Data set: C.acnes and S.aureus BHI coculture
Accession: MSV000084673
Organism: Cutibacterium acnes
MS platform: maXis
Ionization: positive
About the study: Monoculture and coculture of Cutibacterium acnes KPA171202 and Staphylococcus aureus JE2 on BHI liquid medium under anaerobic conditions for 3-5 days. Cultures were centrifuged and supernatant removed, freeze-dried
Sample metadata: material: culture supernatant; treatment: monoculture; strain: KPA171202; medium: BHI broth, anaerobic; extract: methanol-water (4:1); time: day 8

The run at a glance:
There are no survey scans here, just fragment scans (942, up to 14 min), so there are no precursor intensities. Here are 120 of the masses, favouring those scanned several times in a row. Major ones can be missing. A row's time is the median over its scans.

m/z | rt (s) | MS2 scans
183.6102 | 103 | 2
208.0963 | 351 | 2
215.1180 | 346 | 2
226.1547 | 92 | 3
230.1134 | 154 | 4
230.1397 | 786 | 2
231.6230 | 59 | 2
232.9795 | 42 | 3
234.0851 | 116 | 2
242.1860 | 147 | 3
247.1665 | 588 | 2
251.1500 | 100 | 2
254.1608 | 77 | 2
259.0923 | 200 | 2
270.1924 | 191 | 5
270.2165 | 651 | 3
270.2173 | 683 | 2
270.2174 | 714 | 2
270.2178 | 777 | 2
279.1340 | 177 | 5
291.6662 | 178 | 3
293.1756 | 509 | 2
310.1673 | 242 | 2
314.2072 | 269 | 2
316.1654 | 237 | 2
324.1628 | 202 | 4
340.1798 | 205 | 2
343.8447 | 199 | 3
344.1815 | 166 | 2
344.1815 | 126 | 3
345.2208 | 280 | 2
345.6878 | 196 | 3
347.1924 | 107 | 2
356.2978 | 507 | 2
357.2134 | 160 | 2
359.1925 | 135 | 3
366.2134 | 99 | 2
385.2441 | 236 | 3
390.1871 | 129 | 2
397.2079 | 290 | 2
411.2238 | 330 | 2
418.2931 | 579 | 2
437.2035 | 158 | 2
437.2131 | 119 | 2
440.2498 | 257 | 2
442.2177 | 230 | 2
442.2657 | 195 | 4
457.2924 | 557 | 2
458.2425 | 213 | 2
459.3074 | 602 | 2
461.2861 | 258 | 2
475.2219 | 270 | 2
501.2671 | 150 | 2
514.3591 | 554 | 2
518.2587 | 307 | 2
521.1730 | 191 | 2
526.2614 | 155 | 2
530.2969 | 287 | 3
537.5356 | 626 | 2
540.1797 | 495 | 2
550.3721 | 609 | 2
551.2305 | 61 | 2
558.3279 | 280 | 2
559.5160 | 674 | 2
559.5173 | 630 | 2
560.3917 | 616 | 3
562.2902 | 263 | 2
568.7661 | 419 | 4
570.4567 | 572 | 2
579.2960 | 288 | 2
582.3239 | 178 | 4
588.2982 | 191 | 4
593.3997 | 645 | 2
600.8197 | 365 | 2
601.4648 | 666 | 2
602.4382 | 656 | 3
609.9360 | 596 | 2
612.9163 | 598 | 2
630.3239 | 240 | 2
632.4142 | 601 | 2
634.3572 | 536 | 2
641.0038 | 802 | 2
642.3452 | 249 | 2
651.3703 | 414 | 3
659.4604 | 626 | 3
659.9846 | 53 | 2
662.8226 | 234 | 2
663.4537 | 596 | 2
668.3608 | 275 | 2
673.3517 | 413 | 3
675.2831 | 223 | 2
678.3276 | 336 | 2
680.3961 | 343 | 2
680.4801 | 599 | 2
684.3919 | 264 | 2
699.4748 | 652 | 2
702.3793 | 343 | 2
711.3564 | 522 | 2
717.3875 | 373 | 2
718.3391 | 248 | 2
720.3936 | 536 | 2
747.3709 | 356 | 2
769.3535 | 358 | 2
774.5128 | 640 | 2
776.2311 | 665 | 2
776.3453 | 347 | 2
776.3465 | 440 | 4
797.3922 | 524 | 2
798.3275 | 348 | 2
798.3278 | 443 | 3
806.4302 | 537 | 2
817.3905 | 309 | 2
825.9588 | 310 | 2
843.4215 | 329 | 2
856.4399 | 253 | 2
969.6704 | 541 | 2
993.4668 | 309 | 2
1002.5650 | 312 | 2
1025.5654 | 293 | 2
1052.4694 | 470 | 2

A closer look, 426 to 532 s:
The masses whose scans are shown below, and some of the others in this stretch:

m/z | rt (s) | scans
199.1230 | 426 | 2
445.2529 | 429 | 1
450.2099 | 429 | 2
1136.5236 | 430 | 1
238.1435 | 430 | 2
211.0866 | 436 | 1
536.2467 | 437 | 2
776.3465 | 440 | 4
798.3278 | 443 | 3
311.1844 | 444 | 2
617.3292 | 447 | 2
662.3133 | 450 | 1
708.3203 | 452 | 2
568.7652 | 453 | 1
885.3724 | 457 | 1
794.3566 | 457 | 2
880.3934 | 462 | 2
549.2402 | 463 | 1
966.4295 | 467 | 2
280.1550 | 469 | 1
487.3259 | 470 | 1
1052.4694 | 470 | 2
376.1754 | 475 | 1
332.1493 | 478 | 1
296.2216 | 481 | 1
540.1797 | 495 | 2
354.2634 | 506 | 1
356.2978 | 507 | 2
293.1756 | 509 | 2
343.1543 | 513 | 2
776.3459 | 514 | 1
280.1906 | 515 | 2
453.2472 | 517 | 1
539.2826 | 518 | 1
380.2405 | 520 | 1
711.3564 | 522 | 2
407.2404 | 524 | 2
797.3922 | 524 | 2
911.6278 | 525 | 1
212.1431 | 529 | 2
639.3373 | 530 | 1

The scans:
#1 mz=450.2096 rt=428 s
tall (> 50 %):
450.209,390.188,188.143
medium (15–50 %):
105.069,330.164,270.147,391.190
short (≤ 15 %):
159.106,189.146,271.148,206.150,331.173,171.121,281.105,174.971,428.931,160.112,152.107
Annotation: Losses from the precursor: C2H4O2 to 390.188, C6H12O6 to 270.147. Low-mass fragments fit 152.107 C9H14NO+, 105.069 C8H9+.

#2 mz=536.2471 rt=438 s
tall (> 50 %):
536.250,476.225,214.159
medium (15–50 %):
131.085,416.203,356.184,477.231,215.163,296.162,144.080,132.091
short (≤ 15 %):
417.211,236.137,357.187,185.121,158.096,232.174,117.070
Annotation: Losses from the precursor: C2H4O2 to 476.225, C6H12O6 to 356.184. Low-mass fragments fit 158.096 C11H12N+, 144.080 C10H10N+, 131.085 C10H11+, 117.070 C9H9+.

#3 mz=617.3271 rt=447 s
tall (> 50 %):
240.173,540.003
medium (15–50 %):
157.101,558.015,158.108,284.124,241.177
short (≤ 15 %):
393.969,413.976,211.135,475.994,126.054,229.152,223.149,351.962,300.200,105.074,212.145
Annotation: Low-mass fragments fit 157.101 C12H13+, 126.054 C6H8NO2+.

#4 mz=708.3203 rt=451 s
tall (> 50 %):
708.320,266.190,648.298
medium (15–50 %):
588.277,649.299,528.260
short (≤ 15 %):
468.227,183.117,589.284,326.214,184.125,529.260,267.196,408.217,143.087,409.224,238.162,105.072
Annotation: Losses from the precursor: C2H4O2 to 648.298.

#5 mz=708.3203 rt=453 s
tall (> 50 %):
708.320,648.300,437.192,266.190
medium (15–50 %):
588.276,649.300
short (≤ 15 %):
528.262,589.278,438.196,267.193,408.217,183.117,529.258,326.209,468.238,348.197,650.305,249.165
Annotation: Level 4: C35H40F3N9O4 | [M+H]+.
Annotated peaks:
- 708.320 = C35H41F3N9O4+ (precursor)
- 648.300 = C33H37F3N9O2+ (loss of C2H4O2)

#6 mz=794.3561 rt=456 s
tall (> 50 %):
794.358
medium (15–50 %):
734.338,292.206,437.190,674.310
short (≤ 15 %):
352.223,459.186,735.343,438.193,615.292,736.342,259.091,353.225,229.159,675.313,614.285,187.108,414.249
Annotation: No confident match or formula.

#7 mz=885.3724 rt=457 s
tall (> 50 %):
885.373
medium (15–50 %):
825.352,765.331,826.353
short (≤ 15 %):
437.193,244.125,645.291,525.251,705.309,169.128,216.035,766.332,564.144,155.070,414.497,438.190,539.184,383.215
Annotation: Losses from the precursor: C6H12O6 to 705.309. Low-mass fragments fit 155.070 C8H11O3+.

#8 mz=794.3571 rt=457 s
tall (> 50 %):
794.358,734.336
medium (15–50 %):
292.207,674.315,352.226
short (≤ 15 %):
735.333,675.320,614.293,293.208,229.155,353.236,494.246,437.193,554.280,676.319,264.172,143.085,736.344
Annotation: Losses from the precursor: C2H4O2 to 734.336, C6H12O6 to 614.293. Low-mass fragments fit 143.085 C11H11+.

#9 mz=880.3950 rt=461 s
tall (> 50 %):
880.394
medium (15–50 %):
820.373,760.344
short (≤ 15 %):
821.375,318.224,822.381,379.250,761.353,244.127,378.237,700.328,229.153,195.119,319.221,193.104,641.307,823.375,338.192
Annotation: Losses from the precursor: C2H4O2 to 820.373, C6H12O6 to 700.328.

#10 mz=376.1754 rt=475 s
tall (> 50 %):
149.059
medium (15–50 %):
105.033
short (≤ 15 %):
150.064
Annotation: Triethylene glycol dibenzoate, O=C(OCCOCCOCCOC(=O)c1ccccc1)c1ccccc1; C20H22O6, [M+NH4]+. No standard was run.
Annotated peaks:
- 149.059 = C9H9O2+
- 105.033 = C7H5O+ benzoyl
Possible structures for C20H22O6 [M+NH4]+ (probability):
- Triethylene glycol dibenzoate, O=C(OCCOCCOCCOC(=O)c1ccccc1)c1ccccc1, p=97%
- none of these, p=3%

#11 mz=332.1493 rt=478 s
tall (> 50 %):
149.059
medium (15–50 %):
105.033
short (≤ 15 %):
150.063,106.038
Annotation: Diethylene glycol dibenzoate, O=C(OCCOCCOC(=O)c1ccccc1)c1ccccc1; C18H18O5, [M+NH4]+. No standard was run.
Annotated peaks:
- 149.059 = C9H9O2+
- 105.033 = C7H5O+ benzoyl
Possible structures for C18H18O5 [M+NH4]+ (probability):
- Diethylene glycol dibenzoate, O=C(OCCOCCOC(=O)c1ccccc1)c1ccccc1, p=97%
- none of these, p=3%

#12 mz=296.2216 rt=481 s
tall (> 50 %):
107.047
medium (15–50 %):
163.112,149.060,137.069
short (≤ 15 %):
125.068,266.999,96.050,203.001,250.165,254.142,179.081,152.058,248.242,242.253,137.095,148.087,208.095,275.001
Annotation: Best ion formula, uncertain: C17H30NO3+. Some main peaks are unassigned, so the spectrum may be mixed.

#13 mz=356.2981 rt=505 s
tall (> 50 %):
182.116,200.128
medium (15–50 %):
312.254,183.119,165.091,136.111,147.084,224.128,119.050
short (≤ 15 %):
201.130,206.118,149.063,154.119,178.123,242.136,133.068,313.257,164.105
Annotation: Low-mass fragments fit 136.111 C9H14N+.

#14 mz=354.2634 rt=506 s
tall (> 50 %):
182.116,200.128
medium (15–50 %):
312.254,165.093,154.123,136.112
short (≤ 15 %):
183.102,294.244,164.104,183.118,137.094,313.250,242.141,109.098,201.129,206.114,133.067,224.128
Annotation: Best ion formula, uncertain: C20H36NO4+. The call may need more than this one scan.

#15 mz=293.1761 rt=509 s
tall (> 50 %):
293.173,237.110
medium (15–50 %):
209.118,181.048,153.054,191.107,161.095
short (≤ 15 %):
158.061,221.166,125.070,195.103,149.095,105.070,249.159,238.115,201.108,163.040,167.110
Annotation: Low-mass fragments fit 105.070 C8H9+.

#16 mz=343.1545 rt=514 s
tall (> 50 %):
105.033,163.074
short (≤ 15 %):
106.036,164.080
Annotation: [M+H]+ of C20H22O5; best candidate, uncertain: Di(propylene glycol) dibenzoate, CC(COCC(C)OC(=O)c1ccccc1)OC(=O)c1ccccc1. Class: Benzene and substituted derivatives.
Annotated peaks:
- 163.074 = C10H11O2+
- 105.033 = C7H5O+
Possible structures for C20H22O5 [M+H]+ (probability):
- Di(propylene glycol) dibenzoate, CC(COCC(C)OC(=O)c1ccccc1)OC(=O)c1ccccc1, p=60%
- 2-(2-benzoyloxypropoxy)propyl benzoate, CC(COC(=O)c1ccccc1)OCC(C)OC(=O)c1ccccc1, p=11%
- 3-(3-benzoyloxypropoxy)propyl benzoate, O=C(OCCCOCCCOC(=O)c1ccccc1)c1ccccc1, p=10%
- 2-(1-benzoyloxypropan-2-yloxy)propyl benzoate, CC(COC(=O)c1ccccc1)OC(C)COC(=O)c1ccccc1, p=9%
- none of these, p=10%

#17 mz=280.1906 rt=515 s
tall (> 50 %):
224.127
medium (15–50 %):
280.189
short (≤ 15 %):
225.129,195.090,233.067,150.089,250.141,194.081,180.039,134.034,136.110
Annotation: Losses from the precursor: C4H8 to 224.127. Tentative formulas, best first: C16H26NO3+ 0.27. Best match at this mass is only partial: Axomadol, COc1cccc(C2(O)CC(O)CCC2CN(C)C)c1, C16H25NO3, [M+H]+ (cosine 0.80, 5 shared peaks).

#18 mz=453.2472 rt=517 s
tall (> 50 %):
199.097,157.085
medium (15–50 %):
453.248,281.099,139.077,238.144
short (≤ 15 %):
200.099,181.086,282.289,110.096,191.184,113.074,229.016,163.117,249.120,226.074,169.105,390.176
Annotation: Low-mass fragments fit 157.085 C8H13O3+, 110.096 C7H12N+.

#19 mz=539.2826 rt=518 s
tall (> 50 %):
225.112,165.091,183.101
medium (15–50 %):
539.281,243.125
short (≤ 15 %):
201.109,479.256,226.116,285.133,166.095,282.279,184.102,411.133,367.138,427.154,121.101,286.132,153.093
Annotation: Ion C26H44NaO10+, likely [M+Na]+ of C26H44O10; structure open. Class: Carboxylic acids and derivatives.
Annotated peaks:
- 539.281 = C26H44NaO10+ (precursor)
- 285.133 = C14H21O6+
- 201.109 = C8H18NaO4+
- 183.101 = C10H15O3+
- 165.091 = C10H13O2+
- 121.101 = C9H13+

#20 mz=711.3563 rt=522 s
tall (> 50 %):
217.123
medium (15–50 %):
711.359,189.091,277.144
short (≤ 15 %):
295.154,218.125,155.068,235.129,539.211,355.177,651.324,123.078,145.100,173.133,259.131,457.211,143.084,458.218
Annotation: Low-mass fragments fit 145.100 C11H13+.

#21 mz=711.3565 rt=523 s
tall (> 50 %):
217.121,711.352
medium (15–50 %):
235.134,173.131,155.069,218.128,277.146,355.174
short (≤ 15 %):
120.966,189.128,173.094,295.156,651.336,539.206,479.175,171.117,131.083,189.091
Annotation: Low-mass fragments fit 173.131 C13H17+.

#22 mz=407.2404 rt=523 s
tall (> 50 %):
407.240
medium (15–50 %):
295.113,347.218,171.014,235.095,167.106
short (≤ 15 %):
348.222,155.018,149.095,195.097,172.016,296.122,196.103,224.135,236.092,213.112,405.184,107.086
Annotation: Best ion formula, uncertain: C21H36NaO6+. This scan alone may not settle the call.
Annotated peaks:
- 407.240 = C21H36NaO6+ (precursor)
- 347.218 = C19H32NaO4+ (loss of C2H4O2)
- 295.113 = C13H20NaO6+
- 167.106 = C10H15O2+
- 149.095 = C10H13O+
- 107.086 = C8H11+

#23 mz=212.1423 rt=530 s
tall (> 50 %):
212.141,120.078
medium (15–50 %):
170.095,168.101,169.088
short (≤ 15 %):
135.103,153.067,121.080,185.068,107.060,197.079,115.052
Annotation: Ion formula C15H18N+; adduct and structure open. This scan alone may not settle the call. Some main peaks are unassigned, so the spectrum may be mixed.

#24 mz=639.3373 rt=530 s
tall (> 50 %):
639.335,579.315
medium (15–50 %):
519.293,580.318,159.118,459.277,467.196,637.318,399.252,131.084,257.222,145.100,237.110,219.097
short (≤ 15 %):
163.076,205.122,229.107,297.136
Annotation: Losses from the precursor: C2H4O2 to 579.315. Low-mass fragments fit 145.100 C11H13+, 131.084 C10H11+.

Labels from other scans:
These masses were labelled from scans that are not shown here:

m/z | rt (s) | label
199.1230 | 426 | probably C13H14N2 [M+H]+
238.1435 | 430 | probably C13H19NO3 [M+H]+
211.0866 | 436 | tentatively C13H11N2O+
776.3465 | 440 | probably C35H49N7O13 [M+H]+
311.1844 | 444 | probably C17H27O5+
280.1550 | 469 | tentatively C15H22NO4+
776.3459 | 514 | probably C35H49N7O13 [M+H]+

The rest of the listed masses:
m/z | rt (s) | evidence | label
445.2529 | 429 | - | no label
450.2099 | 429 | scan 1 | no label
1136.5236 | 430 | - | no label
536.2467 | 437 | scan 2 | no label
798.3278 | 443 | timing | probably [M+Na]+ of the molecule that gives 776.3465 (C35H49N7O13)
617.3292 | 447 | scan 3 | no label
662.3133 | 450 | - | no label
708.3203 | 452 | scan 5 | probably C35H40F3N9O4 [M+H]+
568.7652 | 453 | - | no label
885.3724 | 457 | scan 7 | no label
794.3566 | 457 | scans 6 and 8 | no label
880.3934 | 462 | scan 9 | no label
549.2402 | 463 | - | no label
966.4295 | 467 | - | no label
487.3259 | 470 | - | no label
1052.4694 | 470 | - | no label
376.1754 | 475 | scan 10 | Triethylene glycol dibenzoate, C20H22O6 [M+NH4]+, usually a lab contaminant
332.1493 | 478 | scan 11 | Diethylene glycol dibenzoate, C18H18O5 [M+NH4]+, usually a lab contaminant
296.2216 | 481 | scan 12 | tentatively C17H30NO3+ (the spectrum may be mixed)
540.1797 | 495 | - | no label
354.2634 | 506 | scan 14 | tentatively C20H36NO4+
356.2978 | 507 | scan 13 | no label
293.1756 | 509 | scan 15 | no label
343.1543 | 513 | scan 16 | tentatively Di(propylene glycol) dibenzoate, C20H22O5 [M+H]+, usually a lab contaminant
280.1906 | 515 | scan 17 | no label
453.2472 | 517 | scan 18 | no label
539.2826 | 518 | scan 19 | probably C26H44O10 [M+Na]+
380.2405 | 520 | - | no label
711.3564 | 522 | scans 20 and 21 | no label
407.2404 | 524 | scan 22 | tentatively C21H36NaO6+
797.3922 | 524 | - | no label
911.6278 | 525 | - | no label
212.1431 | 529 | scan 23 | probably C15H18N+ (the spectrum may be mixed)
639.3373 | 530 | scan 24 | no label

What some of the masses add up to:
- At 440 s, 2 masses probably come from one molecule, C35H49N7O13: 776.3465 [M+H]+ and 798.3278 [M+Na]+.